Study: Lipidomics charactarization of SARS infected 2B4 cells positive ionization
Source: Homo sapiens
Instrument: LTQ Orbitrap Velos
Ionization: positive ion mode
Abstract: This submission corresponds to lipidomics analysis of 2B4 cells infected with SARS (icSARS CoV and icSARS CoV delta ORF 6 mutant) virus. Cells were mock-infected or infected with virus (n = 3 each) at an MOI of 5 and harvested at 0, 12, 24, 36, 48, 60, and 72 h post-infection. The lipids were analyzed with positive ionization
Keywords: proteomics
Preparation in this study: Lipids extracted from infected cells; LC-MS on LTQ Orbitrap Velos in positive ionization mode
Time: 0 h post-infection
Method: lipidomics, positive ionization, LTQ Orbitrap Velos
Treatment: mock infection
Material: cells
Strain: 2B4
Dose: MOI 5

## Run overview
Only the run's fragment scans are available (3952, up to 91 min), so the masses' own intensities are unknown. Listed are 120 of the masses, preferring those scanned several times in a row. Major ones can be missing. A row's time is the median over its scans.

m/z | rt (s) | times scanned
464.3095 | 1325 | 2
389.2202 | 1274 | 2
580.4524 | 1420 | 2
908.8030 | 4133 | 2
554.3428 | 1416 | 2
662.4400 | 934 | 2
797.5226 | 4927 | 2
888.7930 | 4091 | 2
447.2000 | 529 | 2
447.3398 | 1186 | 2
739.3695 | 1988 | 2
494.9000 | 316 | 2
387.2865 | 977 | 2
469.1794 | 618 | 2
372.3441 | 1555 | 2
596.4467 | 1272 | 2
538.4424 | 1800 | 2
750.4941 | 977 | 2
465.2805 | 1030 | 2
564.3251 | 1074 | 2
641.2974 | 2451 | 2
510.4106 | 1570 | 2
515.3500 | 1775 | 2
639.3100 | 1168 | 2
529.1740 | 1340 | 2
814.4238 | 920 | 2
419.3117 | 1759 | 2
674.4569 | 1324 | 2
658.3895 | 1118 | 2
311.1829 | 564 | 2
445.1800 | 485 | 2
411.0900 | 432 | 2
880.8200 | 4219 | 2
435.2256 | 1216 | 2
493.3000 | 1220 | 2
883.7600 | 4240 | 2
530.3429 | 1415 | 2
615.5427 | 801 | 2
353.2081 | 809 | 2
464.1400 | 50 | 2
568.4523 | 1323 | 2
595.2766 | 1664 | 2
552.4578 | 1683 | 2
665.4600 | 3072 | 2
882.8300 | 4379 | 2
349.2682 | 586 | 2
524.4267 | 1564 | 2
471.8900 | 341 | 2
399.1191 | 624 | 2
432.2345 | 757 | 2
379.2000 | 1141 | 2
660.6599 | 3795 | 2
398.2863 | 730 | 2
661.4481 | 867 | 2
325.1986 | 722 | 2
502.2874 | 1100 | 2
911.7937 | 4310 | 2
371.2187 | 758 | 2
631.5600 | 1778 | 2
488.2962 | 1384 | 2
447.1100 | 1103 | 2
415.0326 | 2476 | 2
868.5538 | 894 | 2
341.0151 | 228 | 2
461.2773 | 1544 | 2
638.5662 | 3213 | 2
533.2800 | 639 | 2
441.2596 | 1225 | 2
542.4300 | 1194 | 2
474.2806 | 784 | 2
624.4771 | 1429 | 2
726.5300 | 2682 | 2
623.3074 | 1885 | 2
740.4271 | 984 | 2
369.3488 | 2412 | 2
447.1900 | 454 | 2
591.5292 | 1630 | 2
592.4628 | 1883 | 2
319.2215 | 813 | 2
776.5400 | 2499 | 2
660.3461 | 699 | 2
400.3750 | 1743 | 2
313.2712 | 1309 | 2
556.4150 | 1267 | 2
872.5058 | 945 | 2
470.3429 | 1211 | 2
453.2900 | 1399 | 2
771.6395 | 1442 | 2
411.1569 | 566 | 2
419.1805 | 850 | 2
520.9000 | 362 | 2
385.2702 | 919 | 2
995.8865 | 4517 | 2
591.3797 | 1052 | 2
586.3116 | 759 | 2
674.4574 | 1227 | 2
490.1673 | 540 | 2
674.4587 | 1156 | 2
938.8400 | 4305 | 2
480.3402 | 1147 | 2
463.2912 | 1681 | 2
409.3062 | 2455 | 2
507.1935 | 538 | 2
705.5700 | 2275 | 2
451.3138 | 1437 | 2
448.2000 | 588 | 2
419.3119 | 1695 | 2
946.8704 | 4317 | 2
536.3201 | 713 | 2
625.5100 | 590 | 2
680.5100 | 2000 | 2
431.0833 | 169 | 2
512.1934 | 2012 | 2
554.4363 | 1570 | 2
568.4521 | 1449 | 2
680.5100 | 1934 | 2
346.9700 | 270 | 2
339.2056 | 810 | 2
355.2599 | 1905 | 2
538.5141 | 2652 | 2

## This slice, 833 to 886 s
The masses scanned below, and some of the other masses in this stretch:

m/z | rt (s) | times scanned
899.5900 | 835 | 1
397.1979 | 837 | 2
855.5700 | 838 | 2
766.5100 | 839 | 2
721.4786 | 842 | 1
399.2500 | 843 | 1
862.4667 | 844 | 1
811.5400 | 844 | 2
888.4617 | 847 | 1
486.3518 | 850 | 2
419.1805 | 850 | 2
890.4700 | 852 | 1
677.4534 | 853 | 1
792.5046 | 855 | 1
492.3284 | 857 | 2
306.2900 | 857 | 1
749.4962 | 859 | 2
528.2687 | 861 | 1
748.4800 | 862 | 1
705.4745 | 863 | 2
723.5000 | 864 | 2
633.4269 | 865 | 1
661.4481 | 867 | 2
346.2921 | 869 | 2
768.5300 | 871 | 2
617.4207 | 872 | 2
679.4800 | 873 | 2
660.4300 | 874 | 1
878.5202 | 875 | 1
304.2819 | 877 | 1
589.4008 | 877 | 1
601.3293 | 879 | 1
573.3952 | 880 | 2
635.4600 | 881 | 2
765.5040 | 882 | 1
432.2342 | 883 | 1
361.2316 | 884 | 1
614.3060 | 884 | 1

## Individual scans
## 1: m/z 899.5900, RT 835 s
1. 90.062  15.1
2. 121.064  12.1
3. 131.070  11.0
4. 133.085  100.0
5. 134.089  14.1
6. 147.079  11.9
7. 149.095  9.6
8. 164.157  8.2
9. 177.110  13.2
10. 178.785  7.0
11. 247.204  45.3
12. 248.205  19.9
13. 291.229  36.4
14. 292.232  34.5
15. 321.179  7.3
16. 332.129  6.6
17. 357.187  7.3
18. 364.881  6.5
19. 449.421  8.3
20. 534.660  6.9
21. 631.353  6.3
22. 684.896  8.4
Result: By mass alone: 149.095 C10H13O+, 131.070 C6H11O3+. No formula scored well. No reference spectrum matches.

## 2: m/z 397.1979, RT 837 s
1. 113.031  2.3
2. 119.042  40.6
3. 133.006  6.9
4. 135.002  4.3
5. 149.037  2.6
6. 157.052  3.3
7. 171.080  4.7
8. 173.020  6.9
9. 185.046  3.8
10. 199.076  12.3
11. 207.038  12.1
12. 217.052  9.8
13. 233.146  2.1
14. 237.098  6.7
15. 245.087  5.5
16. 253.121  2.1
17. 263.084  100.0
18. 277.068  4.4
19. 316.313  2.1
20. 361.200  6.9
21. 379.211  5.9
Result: The ion is C24H29O5+. A better scan would help confirm this. Some main peaks are unassigned, so the spectrum may be mixed.

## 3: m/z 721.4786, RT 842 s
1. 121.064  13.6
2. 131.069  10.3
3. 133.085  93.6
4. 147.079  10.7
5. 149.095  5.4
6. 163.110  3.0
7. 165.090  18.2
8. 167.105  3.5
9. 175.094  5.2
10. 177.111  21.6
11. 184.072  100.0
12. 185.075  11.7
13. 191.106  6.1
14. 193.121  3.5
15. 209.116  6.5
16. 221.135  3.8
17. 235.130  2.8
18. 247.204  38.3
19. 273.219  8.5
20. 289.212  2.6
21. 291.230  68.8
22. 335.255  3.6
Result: By mass alone: 149.095 C10H13O+, 121.064 C8H9O+. Ranked ion formulas (unconfirmed): C48H65O5+ 0.12. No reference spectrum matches.

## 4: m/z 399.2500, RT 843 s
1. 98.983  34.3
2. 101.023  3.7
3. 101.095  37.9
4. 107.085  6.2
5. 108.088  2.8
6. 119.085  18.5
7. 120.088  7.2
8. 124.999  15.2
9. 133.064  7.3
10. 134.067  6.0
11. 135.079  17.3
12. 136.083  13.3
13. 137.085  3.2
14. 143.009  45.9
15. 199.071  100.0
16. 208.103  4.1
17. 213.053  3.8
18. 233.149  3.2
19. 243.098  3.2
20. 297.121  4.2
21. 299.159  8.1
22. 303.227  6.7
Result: [M+H]+ of C18H39O7P, probably Tri(butoxyethyl)phosphate, CCCCOCCOP(=O)(OCCOCCCC)OCCOCCCC. Estimated probability 0.71.
Ranked candidates for C18H39O7P [M+H]+:
- Tri(butoxyethyl)phosphate, CCCCOCCOP(=O)(OCCOCCCC)OCCOCCCC, p=71%
- not listed, p=29%
Peak formulas, by exact mass:
- 98.983 H4O4P+
- 101.095 C6H13O+ (*CCOCCCC)
- 107.085 C8H11+
- 119.085 C9H11+
- 124.999 C2H6O4P+
- 133.064 C9H9O+
- 135.079 C9H11O+
- 143.009 C2H8O5P+
- 199.071 C6H16O5P+
- 299.159 C12H28O6P+ (*OP(=O)(OCCOCCCC)OCCOCCCC)

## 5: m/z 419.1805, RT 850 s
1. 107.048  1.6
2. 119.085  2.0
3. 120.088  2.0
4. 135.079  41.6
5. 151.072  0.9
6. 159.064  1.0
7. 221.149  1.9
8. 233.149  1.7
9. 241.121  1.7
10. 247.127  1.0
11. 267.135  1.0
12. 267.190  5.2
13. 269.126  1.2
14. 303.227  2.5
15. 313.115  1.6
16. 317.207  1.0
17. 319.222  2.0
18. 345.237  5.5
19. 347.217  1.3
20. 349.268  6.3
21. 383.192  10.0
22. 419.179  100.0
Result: Ion formula probably C24H28NaO5+. Estimated probability 0.69.
Ranked candidates for C24H28O5 [M+Na]+:
- C#CCOCC(O)COc1ccc(C(C)(C)c2ccc(OCC3CO3)cc2)cc1, p=49%
- not listed, p=51%
Peak formulas, by exact mass:
- 119.085 C9H11+
- 135.079 C9H11O+
- 221.149 C12H22NaO2+
- 233.149 C13H22NaO2+
- 241.121 C16H17O2+
- 419.179 precursor

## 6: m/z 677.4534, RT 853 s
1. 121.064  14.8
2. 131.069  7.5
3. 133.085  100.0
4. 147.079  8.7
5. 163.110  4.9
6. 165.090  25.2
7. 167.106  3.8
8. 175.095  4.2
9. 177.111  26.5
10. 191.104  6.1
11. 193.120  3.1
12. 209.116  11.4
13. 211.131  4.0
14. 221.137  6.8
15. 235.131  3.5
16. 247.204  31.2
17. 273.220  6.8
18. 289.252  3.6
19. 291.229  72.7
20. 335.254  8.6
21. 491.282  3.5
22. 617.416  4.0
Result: Ranked ion formulas (unconfirmed): C34H65N2O11+ 0.21; C39H65O9+ 0.10. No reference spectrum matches.

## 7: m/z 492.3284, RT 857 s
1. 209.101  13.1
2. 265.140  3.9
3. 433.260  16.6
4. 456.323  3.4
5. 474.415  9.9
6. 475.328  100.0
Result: The ion is C28H46NO6+. A better scan would help confirm this. Estimated probability 0.97.
Peak formulas, by exact mass:
- 209.101 C8H17O6+
- 475.328 C28H45NO5+•

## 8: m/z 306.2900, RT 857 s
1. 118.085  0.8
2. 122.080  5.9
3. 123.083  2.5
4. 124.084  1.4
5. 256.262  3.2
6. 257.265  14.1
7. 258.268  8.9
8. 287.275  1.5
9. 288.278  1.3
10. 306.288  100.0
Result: No formula scored well. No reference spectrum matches.

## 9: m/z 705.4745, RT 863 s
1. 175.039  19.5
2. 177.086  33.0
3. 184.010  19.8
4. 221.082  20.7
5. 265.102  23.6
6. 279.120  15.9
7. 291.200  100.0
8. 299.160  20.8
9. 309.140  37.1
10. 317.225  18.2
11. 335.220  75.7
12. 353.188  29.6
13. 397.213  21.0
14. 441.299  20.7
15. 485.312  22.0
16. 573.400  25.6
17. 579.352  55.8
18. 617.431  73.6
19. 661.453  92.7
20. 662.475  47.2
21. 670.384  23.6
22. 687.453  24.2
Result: Ion formula probably C37H69O12+. A better scan would help confirm this.

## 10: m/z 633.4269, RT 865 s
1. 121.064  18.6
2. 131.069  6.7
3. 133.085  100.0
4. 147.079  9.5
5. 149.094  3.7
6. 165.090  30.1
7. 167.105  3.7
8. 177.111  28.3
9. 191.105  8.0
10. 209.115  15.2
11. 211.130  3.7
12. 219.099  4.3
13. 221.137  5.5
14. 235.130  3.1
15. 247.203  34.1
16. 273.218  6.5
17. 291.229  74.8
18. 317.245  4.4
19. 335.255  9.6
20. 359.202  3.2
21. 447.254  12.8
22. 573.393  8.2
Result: Ion formula probably C32H61N2O10+. Estimated probability 0.57.
Ranked candidates for C32H57NO10 [M+NH4]+:
- CCCCCCCCCc1ccc(OCCOCCOCCOCCOCCOCCOCCOCCOC(N)=O)cc1 (in silico), p=18%
- not listed, p=82%
Peak formulas, by exact mass:
- 121.064 C8H9O+
- 131.069 C6H11O3+
- 133.085 C6H13O3+
- 147.079 C10H11O+
- 165.090 C10H13O2+
- 177.111 C8H17O4+
- 191.105 C12H15O2+
- 209.115 C12H17O3+
- 219.099 C13H15O3+
- 221.137 C10H21O5+
- 247.203 C17H27O+
- 273.218 C19H29O+
- 291.229 C19H31O2+
- 317.245 C21H33O2+
- 335.255 C21H35O3+
- 447.254 C22H39O9+
- 573.393 C31H57O9+

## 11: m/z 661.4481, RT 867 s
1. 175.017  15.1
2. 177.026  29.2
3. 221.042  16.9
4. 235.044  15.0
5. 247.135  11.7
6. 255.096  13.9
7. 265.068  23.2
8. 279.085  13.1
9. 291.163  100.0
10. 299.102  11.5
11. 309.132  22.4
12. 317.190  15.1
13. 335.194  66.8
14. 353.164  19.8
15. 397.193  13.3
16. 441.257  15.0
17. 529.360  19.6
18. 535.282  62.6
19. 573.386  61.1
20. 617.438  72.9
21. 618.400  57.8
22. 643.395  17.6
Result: Ion formula probably C35H65O11+. A better scan would help confirm this. Some main peaks are unassigned, so the spectrum may be mixed.

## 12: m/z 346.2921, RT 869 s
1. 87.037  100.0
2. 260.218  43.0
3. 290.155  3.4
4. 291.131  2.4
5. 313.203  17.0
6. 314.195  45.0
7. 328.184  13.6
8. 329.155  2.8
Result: Ion formula probably C19H40NO4+. A better scan would help confirm this. Some main peaks are unassigned, so the spectrum may be mixed.

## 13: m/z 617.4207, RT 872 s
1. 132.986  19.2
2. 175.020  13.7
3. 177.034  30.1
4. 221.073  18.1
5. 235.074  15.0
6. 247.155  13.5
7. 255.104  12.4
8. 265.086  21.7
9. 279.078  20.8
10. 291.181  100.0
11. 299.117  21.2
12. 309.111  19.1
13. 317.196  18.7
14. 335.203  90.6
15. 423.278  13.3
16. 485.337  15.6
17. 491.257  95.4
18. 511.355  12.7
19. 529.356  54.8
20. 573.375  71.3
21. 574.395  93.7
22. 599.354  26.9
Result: The ion is C33H61O10+. A better scan would help confirm this. Some main peaks are unassigned, so the spectrum may be mixed.

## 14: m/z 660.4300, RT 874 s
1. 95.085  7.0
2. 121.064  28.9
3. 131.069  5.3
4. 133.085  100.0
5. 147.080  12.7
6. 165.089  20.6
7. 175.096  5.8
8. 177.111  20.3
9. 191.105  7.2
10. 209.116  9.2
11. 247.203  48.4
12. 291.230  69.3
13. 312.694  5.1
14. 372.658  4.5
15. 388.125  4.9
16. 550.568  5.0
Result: By mass alone: 133.085 C6H13O3+, 121.064 C8H9O+, 95.085 C7H11+. Possible markers: 133.085 (polyethylene glycol unit). No formula scored well. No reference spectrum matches.

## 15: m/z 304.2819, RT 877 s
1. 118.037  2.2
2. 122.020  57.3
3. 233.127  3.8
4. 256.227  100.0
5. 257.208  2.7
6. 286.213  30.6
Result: Ion formula probably C17H38NO3+. A better scan would help confirm this.

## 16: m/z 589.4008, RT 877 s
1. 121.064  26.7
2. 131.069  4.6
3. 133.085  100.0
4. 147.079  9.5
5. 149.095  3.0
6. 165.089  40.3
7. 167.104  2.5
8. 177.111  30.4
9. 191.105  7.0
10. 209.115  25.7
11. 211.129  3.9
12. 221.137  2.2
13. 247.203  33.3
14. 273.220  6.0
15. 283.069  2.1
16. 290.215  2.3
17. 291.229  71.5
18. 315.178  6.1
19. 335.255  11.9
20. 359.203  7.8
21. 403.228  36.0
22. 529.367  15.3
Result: C30H57N2O9+; most likely C30H53NO9 as [M+NH4]+. No structure assigned. Estimated probability 0.80.
Ranked candidates for C30H53NO9 [M+NH4]+:
- CCCCCCCCCc1ccc(OCCOCCOCCOCCOCCOCCOCCOC(N)=O)cc1 (in silico), p=11%
- not listed, p=89%
Peak formulas, by exact mass:
- 121.064 C8H9O+
- 131.069 C6H11O3+
- 133.085 C6H13O3+
- 147.079 C10H11O+
- 165.089 C10H13O2+
- 177.111 C8H17O4+
- 191.105 C12H15O2+
- 209.115 C12H17O3+
- 247.203 C17H27O+
- 273.220 C19H29O+
- 291.229 C19H31O2+
- 315.178 C16H27O6+
- 335.255 C21H35O3+
- 359.203 C18H31O7+
- 403.228 C20H35O8+
- 529.367 C29H53O8+

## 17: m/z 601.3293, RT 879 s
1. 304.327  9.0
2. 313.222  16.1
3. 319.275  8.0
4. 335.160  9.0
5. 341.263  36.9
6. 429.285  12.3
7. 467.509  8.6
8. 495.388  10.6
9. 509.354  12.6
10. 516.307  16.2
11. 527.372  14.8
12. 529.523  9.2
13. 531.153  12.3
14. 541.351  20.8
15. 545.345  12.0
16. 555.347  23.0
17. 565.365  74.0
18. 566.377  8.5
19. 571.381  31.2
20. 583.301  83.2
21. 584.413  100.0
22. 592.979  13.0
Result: The ion is C27H54O12P+. A better scan would help confirm this. Some main peaks are unassigned, so the spectrum may be mixed.

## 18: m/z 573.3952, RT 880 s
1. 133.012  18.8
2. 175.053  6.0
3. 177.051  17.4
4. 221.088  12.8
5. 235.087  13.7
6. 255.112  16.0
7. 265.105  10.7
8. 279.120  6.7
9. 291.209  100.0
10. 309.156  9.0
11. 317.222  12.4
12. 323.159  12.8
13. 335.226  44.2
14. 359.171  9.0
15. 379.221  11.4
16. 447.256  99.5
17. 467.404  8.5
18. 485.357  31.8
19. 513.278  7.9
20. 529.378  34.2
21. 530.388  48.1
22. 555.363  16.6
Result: Ion formula probably C31H57O9+. A better scan would help confirm this.

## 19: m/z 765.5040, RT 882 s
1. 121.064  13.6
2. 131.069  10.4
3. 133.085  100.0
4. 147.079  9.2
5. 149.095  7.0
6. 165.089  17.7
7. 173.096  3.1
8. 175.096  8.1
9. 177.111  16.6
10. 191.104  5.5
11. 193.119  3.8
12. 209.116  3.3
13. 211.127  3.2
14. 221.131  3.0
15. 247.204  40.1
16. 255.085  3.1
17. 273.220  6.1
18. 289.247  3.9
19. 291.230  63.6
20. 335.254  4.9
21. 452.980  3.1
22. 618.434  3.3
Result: Ion formula probably C38H73N2O13+. Estimated probability 0.56.
Peak formulas, by exact mass:
- 121.064 C8H9O+
- 131.069 C6H11O3+
- 133.085 C6H13O3+
- 147.079 C10H11O+
- 149.095 C10H13O+
- 165.089 C10H13O2+
- 175.096 C8H15O4+
- 177.111 C8H17O4+
- 191.104 C12H15O2+
- 247.204 C17H27O+
- 273.220 C19H29O+
- 291.230 C19H31O2+
- 335.254 C21H35O3+

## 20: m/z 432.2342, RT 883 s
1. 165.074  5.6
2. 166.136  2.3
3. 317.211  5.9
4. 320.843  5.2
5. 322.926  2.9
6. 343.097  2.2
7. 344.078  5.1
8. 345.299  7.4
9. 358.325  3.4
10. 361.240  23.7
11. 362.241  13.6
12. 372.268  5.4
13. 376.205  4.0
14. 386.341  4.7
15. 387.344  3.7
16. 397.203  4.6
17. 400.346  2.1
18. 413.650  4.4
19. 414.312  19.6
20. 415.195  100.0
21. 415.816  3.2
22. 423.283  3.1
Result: Ion formula probably C24H34NO6+. A better scan would help confirm this. Some main peaks are unassigned, so the spectrum may be mixed.

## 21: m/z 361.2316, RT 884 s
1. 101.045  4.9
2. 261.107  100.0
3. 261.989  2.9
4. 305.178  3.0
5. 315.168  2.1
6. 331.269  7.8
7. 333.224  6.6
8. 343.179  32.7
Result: C20H34NaO4+; most likely C20H34O4 as [M+Na]+. No structure assigned. Another ion of the same compound would help confirm this. Estimated probability 0.79.
Peak formulas, by exact mass:
- 261.107 C13H18NaO4+

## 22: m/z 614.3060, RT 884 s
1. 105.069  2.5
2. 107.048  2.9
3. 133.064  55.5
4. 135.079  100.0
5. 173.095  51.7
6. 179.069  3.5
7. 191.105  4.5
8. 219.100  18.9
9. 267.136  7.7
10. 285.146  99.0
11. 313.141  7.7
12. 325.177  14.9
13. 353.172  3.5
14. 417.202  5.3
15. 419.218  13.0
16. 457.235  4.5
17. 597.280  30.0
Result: Tentatively CC(C)(c1ccc(OCC(O)COc2ccc(Cc3ccc(OCC4CO4)cc3)cc2)cc1)c1ccc(OCC2CO2)cc1 or a related isomer (C37H40O7, [M+NH4]+). Estimated probability 0.51.
Peak formulas, by exact mass:
- 133.064 C9H9O+
- 135.079 C9H11O+
- 173.095 C12H13O+
- 191.105 C12H15O2+
- 219.100 C13H15O3+
- 267.136 C18H19O2+
- 285.146 C18H21O3+
- 313.141 C19H21O4+
- 325.177 C21H25O3+
- 417.202 C27H29O4+
- 419.218 C27H31O4+
- 457.235 C30H33O4+
- 597.280 C37H41O7+

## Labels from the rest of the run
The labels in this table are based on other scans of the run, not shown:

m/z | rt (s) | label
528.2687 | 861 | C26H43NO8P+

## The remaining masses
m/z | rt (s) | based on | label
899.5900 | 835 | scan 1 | unknown
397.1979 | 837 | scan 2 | probably C24H29O5+ (the spectrum may be mixed)
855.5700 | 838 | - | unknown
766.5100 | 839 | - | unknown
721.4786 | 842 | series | probably an ethoxylated polymer, in a series 44.026 Da apart in neutral mass
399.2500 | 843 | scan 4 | likely Tri(butoxyethyl)phosphate, C18H39O7P [M+H]+, usually a lab contaminant
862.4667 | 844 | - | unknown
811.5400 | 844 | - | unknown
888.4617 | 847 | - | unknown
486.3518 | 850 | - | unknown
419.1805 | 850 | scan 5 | tentatively C24H28NaO5+
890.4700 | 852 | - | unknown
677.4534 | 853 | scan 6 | unknown
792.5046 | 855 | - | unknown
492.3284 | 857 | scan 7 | probably C28H46NO6+
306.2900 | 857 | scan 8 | unknown
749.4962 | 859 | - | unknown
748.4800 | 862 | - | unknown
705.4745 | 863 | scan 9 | tentatively C37H69O12+
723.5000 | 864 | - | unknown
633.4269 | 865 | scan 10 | tentatively C32H61N2O10+
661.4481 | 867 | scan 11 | tentatively C35H65O11+ (the spectrum may be mixed)
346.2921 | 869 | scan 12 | tentatively C19H40NO4+ (the spectrum may be mixed)
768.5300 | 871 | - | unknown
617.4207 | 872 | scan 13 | probably C33H61O10+ (the spectrum may be mixed)
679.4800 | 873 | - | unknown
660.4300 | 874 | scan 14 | unknown
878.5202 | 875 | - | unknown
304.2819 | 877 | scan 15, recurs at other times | tentatively C17H38NO3+ (perhaps background, or a peak's tail)
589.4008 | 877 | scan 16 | probably C30H53NO9 [M+NH4]+
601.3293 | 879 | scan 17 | probably C27H54O12P+ (the spectrum may be mixed)
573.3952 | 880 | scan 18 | tentatively C31H57O9+
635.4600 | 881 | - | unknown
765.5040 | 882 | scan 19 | tentatively C38H73N2O13+
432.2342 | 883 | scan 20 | tentatively C24H34NO6+ (the spectrum may be mixed)
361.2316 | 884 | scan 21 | probably C20H34O4 [M+Na]+
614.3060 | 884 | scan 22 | tentatively CC(C)(c1ccc(OCC(O)COc2ccc(Cc3ccc(OCC4CO4)cc3)cc2)cc1)c1ccc(OCC2CO2)cc1 or an isomer, C37H40O7 [M+NH4]+